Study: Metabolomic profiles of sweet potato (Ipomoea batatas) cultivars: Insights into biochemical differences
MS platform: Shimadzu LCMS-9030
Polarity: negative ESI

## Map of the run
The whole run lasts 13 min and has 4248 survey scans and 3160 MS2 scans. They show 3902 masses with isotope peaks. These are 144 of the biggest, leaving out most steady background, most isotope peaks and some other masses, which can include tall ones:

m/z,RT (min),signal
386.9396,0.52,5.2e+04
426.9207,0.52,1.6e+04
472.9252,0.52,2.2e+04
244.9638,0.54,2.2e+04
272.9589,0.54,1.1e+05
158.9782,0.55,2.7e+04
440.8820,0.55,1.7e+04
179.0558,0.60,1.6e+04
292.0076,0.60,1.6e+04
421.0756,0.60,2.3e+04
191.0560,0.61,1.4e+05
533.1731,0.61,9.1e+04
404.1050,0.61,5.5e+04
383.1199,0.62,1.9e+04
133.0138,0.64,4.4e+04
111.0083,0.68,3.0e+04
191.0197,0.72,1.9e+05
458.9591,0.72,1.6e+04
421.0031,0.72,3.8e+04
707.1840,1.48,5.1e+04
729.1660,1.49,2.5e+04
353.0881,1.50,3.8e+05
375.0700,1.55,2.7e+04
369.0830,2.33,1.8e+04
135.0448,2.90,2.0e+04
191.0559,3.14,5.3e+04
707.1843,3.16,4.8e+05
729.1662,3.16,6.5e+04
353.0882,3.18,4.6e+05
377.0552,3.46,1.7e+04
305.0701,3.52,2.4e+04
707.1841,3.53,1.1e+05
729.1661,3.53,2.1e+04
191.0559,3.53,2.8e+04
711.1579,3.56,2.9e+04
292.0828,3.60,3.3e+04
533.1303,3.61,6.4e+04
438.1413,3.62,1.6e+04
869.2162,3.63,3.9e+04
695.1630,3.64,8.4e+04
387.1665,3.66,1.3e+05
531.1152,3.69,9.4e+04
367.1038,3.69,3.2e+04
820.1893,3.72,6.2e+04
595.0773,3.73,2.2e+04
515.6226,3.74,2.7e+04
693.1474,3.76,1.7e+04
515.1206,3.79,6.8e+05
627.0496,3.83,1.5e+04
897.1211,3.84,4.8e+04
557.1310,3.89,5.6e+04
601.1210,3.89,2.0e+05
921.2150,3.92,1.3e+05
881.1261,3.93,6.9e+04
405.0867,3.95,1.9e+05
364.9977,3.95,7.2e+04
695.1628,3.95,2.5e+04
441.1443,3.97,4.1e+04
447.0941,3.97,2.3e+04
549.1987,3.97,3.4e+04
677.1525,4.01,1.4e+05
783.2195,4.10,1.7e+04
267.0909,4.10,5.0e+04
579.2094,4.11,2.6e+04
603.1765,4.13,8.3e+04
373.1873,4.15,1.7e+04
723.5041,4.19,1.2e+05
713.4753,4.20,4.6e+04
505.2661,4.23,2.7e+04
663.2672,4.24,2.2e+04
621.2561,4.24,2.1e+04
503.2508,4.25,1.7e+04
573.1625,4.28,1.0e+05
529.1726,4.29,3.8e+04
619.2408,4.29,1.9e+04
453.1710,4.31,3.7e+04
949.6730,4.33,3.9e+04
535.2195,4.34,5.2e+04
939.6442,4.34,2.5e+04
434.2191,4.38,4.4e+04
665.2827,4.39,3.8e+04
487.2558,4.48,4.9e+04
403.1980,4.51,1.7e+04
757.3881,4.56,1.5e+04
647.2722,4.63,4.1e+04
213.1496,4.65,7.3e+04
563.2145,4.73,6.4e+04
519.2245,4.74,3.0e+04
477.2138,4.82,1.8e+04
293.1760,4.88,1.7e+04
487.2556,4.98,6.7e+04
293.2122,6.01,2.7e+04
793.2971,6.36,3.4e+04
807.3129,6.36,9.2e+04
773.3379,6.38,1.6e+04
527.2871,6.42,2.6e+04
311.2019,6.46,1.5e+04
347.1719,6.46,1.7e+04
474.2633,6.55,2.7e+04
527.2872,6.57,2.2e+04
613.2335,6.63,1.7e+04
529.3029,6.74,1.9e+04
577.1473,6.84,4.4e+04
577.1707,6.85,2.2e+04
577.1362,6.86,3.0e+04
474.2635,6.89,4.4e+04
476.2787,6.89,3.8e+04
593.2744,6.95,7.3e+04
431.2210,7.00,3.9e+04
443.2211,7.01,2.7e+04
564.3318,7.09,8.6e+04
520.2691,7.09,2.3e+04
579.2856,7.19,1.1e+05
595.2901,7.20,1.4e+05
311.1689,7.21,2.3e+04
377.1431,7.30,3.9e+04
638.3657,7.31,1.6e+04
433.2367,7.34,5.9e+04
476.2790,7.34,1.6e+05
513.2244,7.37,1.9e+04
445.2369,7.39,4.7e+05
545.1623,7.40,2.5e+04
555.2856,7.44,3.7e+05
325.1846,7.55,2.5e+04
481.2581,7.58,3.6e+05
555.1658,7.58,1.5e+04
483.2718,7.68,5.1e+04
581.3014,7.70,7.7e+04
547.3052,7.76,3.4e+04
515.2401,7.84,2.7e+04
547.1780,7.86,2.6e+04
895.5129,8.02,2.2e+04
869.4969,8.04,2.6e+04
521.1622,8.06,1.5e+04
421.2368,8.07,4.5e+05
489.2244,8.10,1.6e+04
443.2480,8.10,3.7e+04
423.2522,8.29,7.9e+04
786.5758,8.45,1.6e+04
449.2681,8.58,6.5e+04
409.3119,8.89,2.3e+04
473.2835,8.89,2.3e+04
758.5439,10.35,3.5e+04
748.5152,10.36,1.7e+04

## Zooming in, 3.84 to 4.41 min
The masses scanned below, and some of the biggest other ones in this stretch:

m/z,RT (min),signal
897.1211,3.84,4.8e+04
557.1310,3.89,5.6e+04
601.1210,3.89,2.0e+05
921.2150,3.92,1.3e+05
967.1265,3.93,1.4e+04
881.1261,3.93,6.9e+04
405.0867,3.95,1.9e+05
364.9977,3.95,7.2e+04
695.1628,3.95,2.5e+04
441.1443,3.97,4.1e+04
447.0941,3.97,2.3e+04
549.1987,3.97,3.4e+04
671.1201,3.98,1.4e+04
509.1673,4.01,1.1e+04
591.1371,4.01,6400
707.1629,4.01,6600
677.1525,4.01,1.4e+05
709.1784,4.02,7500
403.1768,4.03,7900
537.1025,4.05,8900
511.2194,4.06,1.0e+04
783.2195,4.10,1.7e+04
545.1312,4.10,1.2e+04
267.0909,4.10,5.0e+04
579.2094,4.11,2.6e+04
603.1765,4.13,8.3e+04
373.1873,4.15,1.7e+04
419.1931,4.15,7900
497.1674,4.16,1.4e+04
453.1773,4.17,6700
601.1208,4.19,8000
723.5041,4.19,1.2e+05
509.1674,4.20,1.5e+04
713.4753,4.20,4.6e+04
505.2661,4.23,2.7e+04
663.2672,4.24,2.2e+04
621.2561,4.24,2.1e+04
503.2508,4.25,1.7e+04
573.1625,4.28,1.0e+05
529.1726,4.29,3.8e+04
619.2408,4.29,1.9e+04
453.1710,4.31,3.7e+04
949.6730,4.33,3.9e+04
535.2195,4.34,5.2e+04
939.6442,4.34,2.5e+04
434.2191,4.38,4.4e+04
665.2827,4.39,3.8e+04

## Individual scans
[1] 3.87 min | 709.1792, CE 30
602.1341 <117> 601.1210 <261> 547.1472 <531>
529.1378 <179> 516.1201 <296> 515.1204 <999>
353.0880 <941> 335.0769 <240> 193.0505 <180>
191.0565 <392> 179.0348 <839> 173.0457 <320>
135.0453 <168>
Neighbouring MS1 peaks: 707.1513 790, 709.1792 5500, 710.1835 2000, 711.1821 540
Likely formula C35H34O16 ([M-H]-, ion C35H33O16-). Confidence 0.78.
Annotated peaks:
m/z 601.1210 C28H25O15-
m/z 547.1472 C26H27O13-
m/z 516.1201 C32H20O7-•
m/z 515.1204 C25H23O12-
m/z 353.0880 C16H17O9-
m/z 335.0769 C16H15O8-
m/z 193.0505 C10H9O4-
m/z 191.0565 C7H11O6-
m/z 179.0348 C9H7O4-
m/z 173.0457 C7H9O5-
m/z 135.0453 C8H7O2-

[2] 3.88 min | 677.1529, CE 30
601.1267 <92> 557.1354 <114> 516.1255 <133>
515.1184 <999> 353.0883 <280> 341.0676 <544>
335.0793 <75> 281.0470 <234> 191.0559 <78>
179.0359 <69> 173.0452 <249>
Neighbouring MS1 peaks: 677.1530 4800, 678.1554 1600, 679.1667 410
[M-H]- of C34H30O15; probably 3,4,5-tricaffeoylquinic acid, O=C(C=Cc1ccc(O)c(O)c1)OC1CC(O)(C(=O)O)CC(OC(=O)C=Cc2ccc(O)c(O)c2)C1OC(=O)C=Cc1ccc(O)c(O)c1 or a near isomer. Confidence 0.85. Likely class: Organooxygen compounds.
Ranked candidates for C34H30O15 [M-H]-:
3,4,5-tricaffeoylquinic acid, O=C(C=Cc1ccc(O)c(O)c1)OC1CC(O)(C(=O)O)CC(OC(=O)C=Cc2ccc(O)c(O)c2)C1OC(=O)C=Cc1ccc(O)c(O)c1 0.48
1,3,5-Tricaffeoylquinic acid, O=C(C=Cc1ccc(O)c(O)c1)OC1CC(OC(=O)C=Cc2ccc(O)c(O)c2)(C(=O)O)CC(OC(=O)C=Cc2ccc(O)c(O)c2)C1O 0.09
O=C(C=Cc1ccc(O)c(O)c1)OC1CCC(O)(C(=O)O)C(OC(=O)C=Cc2ccc(O)c(O)c2)C1OC(=O)C=Cc1ccc(O)c(O)c1 0.07
O=C(C=Cc1ccc(O)c(O)c1)Oc1ccc(C=CC(=O)OC2CC(O)(C(=O)O)CC(O)C2OC(=O)C=Cc2ccc(O)c(O)c2)cc1O (in silico) 0.04
something else 0.32
Annotated peaks:
m/z 516.1255 C25H24O12-•
m/z 515.1184 C25H23O12-
m/z 353.0883 C16H17O9-
m/z 341.0676 C18H13O7-
m/z 191.0559 C7H11O6-
m/z 173.0452 C7H9O5-

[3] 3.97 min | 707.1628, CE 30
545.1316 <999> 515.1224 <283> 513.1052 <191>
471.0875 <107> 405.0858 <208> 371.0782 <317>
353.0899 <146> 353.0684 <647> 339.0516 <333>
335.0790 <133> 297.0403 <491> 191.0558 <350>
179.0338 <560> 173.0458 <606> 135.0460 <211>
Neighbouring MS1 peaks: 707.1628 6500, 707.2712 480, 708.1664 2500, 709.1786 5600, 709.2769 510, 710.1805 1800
Likely formula C35H32O16 ([M-H]-, ion C35H31O16-). Confidence 0.97.
Annotated peaks:
m/z 545.1316 C26H25O13-
m/z 513.1052 C25H21O12-
m/z 371.0782 C19H15O8-
m/z 339.0516 C18H11O7-
m/z 297.0403 C16H9O6-
m/z 191.0558 C7H11O6-
m/z 179.0338 C9H7O4-
m/z 173.0458 C7H9O5-

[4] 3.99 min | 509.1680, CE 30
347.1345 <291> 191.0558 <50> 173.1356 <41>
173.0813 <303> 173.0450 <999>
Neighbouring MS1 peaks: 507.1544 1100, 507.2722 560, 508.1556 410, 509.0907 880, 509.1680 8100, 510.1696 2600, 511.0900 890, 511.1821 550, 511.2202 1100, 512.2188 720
Likely formula C24H30O12 ([M-H]-, ion C24H29O12-). Confidence 0.99. Likely class: Organooxygen compounds.
Annotated peaks:
m/z 347.1345 C15H23O9-
m/z 191.0558 C7H11O6-
m/z 173.0813 C8H13O4-
m/z 173.0450 C7H9O5-

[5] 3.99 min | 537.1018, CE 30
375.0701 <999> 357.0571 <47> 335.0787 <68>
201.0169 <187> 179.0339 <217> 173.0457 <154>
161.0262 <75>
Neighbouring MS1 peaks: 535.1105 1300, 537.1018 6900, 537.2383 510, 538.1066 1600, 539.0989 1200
[M+Na-2H]- of C25H24O12, probably 3,4-di-O-caffeoylquinic acid, O=C(C=Cc1ccc(O)c(O)c1)OC1CC(O)(C(=O)O)CC(O)C1OC(=O)C=Cc1ccc(O)c(O)c1. Confidence 0.74. Likely class: Organooxygen compounds. This ion alone may not settle the call.
Annotated peaks:
m/z 357.0571 C16H14NaO8-
m/z 201.0169 C9H6NaO4-
m/z 179.0339 C9H7O4- caffeate
m/z 173.0457 C7H9O5-

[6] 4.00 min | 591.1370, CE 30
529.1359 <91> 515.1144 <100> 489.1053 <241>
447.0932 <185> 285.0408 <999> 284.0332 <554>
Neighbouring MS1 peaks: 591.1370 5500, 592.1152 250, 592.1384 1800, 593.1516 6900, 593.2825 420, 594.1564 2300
Level 3: C27H28O15 | [M-H]- | CC(O)(CC(=O)O)CC(=O)OCC1OC(Oc2c(-c3ccc(O)cc3)oc3cc(O)cc(O)c3c2=O)C(O)C(O)C1O or isomer. (Lipids and lipid-like molecules > Saccharolipids).
Annotated peaks:
m/z 489.1053 C23H21O12-
m/z 447.0932 C21H19O11-
m/z 285.0408 C15H9O6-
m/z 284.0332 C15H8O6-•

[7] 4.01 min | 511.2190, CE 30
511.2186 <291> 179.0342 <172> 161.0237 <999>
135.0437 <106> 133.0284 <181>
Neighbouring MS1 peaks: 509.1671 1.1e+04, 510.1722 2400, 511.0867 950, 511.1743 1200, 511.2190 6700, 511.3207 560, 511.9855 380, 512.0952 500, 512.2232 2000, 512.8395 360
Likely formula C25H36O11 ([M-H]-, ion C25H35O11-). Confidence 0.99.
Annotated peaks:
m/z 511.2186 C25H35O11- precursor
m/z 179.0342 C9H7O4-
m/z 161.0237 C9H5O3-
m/z 133.0284 C8H5O2-

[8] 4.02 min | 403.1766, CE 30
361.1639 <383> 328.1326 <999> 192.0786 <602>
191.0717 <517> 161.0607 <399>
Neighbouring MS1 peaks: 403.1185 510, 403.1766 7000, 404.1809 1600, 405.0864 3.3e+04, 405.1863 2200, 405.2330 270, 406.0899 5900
Likely formula C22H28O7 ([M-H]-, ion C22H27O7-). Confidence 0.82.
Ranked candidates for C22H28O7 [M-H]-:
COc1cc(CC(CO)C(COC(C)=O)Cc2ccc(O)c(OC)c2)ccc1O (in silico) 0.15
something else 0.85
Annotated peaks:
m/z 361.1639 C20H25O6- (C2H2O lost)
m/z 328.1326 C19H20O5-•
m/z 192.0786 C11H12O3-•
m/z 191.0717 C11H11O3-
m/z 161.0607 C10H9O2-

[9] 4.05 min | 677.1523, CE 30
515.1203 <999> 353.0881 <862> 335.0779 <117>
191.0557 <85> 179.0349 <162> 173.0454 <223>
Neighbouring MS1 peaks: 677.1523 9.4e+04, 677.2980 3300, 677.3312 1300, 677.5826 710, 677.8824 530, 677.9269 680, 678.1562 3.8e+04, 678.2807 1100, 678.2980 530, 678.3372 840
Putatively 3,4,5-tricaffeoylquinic acid (C34H30O15, [M-H]-): O=C(C=Cc1ccc(O)c(O)c1)OC1CC(O)(C(=O)O)CC(OC(=O)C=Cc2ccc(O)c(O)c2)C1OC(=O)C=Cc1ccc(O)c(O)c1. Compound class: Organic oxygen compounds / Organooxygen compounds.
Annotated peaks:
m/z 515.1203 C25H23O12-
m/z 353.0881 C16H17O9-
m/z 335.0779 C16H15O8-
m/z 179.0349 C9H7O4- caffeate
m/z 173.0454 C7H9O5-

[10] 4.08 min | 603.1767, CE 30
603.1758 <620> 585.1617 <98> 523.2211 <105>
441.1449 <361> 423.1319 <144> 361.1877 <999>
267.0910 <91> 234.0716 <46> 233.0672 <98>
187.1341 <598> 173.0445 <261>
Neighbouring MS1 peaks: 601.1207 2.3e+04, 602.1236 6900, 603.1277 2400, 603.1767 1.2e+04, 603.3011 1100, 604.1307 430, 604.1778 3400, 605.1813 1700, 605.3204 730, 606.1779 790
Likely formula C26H36O14S ([M-H]-, ion C26H35O14S-). Confidence 0.83.
Annotated peaks:
m/z 603.1758 C26H35O14S- precursor
m/z 585.1617 C26H33O13S- (H2O lost)
m/z 441.1449 C17H29O11S-
m/z 423.1319 C17H27O10S-
m/z 361.1877 C17H29O8-
m/z 267.0910 C10H19O6S-
m/z 233.0672 C9H13O7-
m/z 187.1341 C10H19O3-
m/z 173.0445 C7H9O5-

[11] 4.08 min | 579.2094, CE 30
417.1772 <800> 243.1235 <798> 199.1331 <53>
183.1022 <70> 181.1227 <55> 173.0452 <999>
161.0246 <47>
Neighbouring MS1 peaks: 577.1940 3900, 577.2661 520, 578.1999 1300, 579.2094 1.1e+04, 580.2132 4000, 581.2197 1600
Likely formula C28H36O13 ([M-H]-, ion C28H35O13-). Confidence 0.92.
Annotated peaks:
m/z 417.1772 C19H29O10-
m/z 243.1235 C12H19O5-
m/z 199.1331 C11H19O3-
m/z 183.1022 C10H15O3-
m/z 181.1227 C11H17O2-
m/z 173.0452 C7H9O5-
m/z 161.0246 C9H5O3-

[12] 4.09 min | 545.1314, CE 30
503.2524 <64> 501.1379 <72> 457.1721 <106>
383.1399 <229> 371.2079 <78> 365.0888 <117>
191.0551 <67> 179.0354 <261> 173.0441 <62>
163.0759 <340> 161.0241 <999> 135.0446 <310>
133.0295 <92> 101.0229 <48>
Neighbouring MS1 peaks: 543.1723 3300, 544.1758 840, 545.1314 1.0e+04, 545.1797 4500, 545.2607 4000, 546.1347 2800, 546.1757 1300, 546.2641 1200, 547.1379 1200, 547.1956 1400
The ion is C26H25O13-. Confidence 0.99.
Annotated peaks:
m/z 501.1379 C25H25O11- (CO2 lost)
m/z 365.0888 C17H17O9-
m/z 191.0551 C7H11O6-
m/z 179.0354 C9H7O4-
m/z 163.0759 C10H11O2-
m/z 161.0241 C9H5O3-
m/z 135.0446 C8H7O2-
m/z 133.0295 C8H5O2-

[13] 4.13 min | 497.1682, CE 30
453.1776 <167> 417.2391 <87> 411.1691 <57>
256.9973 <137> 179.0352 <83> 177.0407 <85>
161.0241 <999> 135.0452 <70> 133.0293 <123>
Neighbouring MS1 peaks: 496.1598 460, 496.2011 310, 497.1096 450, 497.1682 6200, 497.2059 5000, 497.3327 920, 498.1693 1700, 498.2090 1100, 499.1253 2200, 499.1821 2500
The ion is C23H29O12-. Confidence 0.98.
Annotated peaks:
m/z 453.1776 C22H29O10- (CO2 lost)
m/z 179.0352 C9H7O4-
m/z 177.0407 C6H9O6-
m/z 161.0241 C9H5O3-
m/z 135.0452 C8H7O2-
m/z 133.0293 C8H5O2-

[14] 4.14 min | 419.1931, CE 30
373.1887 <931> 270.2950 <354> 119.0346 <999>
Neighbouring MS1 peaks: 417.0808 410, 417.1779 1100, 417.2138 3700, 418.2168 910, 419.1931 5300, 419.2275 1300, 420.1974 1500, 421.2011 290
The ion is C19H31O10-. A better scan would help confirm this.

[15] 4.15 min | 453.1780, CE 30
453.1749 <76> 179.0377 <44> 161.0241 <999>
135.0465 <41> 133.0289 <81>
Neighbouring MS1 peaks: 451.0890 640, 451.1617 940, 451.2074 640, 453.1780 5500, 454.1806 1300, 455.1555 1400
Likely formula C22H30O10 ([M-H]-, ion C22H29O10-). Confidence 0.94.
Annotated peaks:
m/z 453.1749 C22H29O10- precursor
m/z 161.0241 C9H5O3-
m/z 133.0289 C8H5O2-

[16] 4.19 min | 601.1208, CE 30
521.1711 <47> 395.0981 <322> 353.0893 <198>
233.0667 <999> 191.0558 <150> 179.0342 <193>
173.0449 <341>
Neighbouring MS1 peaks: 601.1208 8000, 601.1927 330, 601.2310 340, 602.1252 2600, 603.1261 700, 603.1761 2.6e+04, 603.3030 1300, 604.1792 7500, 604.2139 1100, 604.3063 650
Likely formula C28H26O15 ([M-H]-, ion C28H25O15-). Confidence 0.99. Likely class: Carboxylic acids and derivatives.
Ranked candidates for C28H26O15 [M-H]-:
O=C(O)CC(=O)OC1C(OC(=O)C=Cc2ccc(O)c(O)c2)CC(O)(C(=O)O)CC1OC(=O)C=Cc1ccc(O)c(O)c1 0.19
O=C(O)CC(=O)OC1CC(O)(C(=O)O)CC(OC(=O)C=Cc2ccc(O)c(O)c2)C1OC(=O)C=Cc1ccc(O)c(O)c1 0.10
O=C(O)CC(=O)OC1CC(OC(=O)C=Cc2ccc(O)c(O)c2)(C(=O)O)CC(OC(=O)C=Cc2ccc(O)c(O)c2)C1O 0.10
O=C(O)CC(=O)OC1C(O)CC(OC(=O)C=Cc2ccc(O)c(O)c2)(C(=O)O)CC1OC(=O)C=Cc1ccc(O)c(O)c1 0.07
COC(=O)C(=O)OC1(C(=O)O)CC(OC(=O)C=Cc2ccc(O)c(O)c2)C(O)C(OC(=O)C=Cc2ccc(O)c(O)c2)C1 0.06
something else 0.48
Annotated peaks:
m/z 395.0981 C18H19O10-
m/z 233.0667 C9H13O7-
m/z 191.0558 C7H11O6-
m/z 179.0342 C9H7O4-
m/z 173.0449 C7H9O5-

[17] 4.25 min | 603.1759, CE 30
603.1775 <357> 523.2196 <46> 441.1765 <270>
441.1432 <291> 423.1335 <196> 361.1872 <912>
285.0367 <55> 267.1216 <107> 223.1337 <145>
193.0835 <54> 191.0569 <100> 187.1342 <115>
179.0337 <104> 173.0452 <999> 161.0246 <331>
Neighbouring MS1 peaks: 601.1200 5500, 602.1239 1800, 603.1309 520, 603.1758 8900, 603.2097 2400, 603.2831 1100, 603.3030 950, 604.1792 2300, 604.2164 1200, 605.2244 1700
Likely formula C26H36O14S ([M-H]-, ion C26H35O14S-). Confidence 0.82.
Annotated peaks:
m/z 603.1775 C26H35O14S- precursor
m/z 523.2196 C26H35O11- (SO3 lost)
m/z 441.1765 C21H29O10-
m/z 441.1432 C17H29O11S-
m/z 423.1335 C17H27O10S-
m/z 361.1872 C17H29O8-
m/z 267.1216 C18H19S-
m/z 223.1337 C13H19O3-
m/z 187.1342 C10H19O3-
m/z 179.0337 C9H7O4-
m/z 173.0452 C7H9O5-
m/z 161.0246 C9H5O3-

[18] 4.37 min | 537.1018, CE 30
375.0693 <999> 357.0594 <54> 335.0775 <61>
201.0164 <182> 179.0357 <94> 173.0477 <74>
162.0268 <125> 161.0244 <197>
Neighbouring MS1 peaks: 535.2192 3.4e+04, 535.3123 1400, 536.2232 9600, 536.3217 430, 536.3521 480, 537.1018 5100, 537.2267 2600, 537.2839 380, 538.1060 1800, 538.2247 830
[M+Na-2H]- of C25H24O12, probably 3,4-di-O-caffeoylquinic acid, O=C(C=Cc1ccc(O)c(O)c1)OC1CC(O)(C(=O)O)CC(O)C1OC(=O)C=Cc1ccc(O)c(O)c1. Confidence 0.74. Likely class: Organooxygen compounds. This ion alone may not settle the call.
Annotated peaks:
m/z 375.0693 C16H16NaO9-
m/z 335.0775 C16H15O8-
m/z 201.0164 C9H6NaO4-
m/z 179.0357 C9H7O4- caffeate
m/z 161.0244 C9H5O3- (piece *C(=O)C=Cc1ccc(O)c(O)c1)

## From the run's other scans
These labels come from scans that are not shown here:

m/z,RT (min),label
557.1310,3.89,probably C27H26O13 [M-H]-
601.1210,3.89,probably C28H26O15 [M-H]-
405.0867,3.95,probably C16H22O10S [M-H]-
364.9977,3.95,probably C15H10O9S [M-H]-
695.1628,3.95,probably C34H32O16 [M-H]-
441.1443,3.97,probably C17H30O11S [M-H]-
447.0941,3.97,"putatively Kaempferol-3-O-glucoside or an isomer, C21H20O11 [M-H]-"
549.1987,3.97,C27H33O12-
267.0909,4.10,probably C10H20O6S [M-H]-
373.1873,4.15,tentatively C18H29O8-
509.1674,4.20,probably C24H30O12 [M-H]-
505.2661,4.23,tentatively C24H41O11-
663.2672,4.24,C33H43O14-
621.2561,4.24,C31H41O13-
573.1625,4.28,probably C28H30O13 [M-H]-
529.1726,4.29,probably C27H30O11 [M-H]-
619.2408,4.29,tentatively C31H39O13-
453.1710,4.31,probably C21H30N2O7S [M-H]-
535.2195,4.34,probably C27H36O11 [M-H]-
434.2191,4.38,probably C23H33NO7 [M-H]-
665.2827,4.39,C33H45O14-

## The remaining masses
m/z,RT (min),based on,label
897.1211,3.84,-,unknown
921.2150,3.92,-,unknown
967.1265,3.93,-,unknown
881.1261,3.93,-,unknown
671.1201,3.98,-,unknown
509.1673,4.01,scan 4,probably C24H30O12 [M-H]-
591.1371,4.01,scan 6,"tentatively CC(O)(CC(=O)O)CC(=O)OCC1OC(Oc2c(-c3ccc(O)cc3)oc3cc(O)cc(O)c3c2=O)C(O)C(O)C1O or an isomer, C27H28O15 [M-H]-"
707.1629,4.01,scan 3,probably C35H32O16 [M-H]-
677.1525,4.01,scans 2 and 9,"likely 3,4,5-tricaffeoylquinic acid or an isomer, C34H30O15 [M-H]-"
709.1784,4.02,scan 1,probably C35H34O16 [M-H]-
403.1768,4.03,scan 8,probably C22H28O7 [M-H]-
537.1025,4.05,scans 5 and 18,"likely 3,4-di-O-caffeoylquinic acid, C25H24O12 [M+Na-2H]-"
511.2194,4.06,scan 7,probably C25H36O11 [M-H]-
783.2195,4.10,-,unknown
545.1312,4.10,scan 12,C26H25O13-
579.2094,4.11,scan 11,probably C28H36O13 [M-H]-
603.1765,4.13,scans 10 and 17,probably C26H36O14S [M-H]-
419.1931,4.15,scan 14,probably C19H31O10-
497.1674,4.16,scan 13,C23H29O12-
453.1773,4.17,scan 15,probably C22H30O10 [M-H]-
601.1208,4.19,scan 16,probably C28H26O15 [M-H]-
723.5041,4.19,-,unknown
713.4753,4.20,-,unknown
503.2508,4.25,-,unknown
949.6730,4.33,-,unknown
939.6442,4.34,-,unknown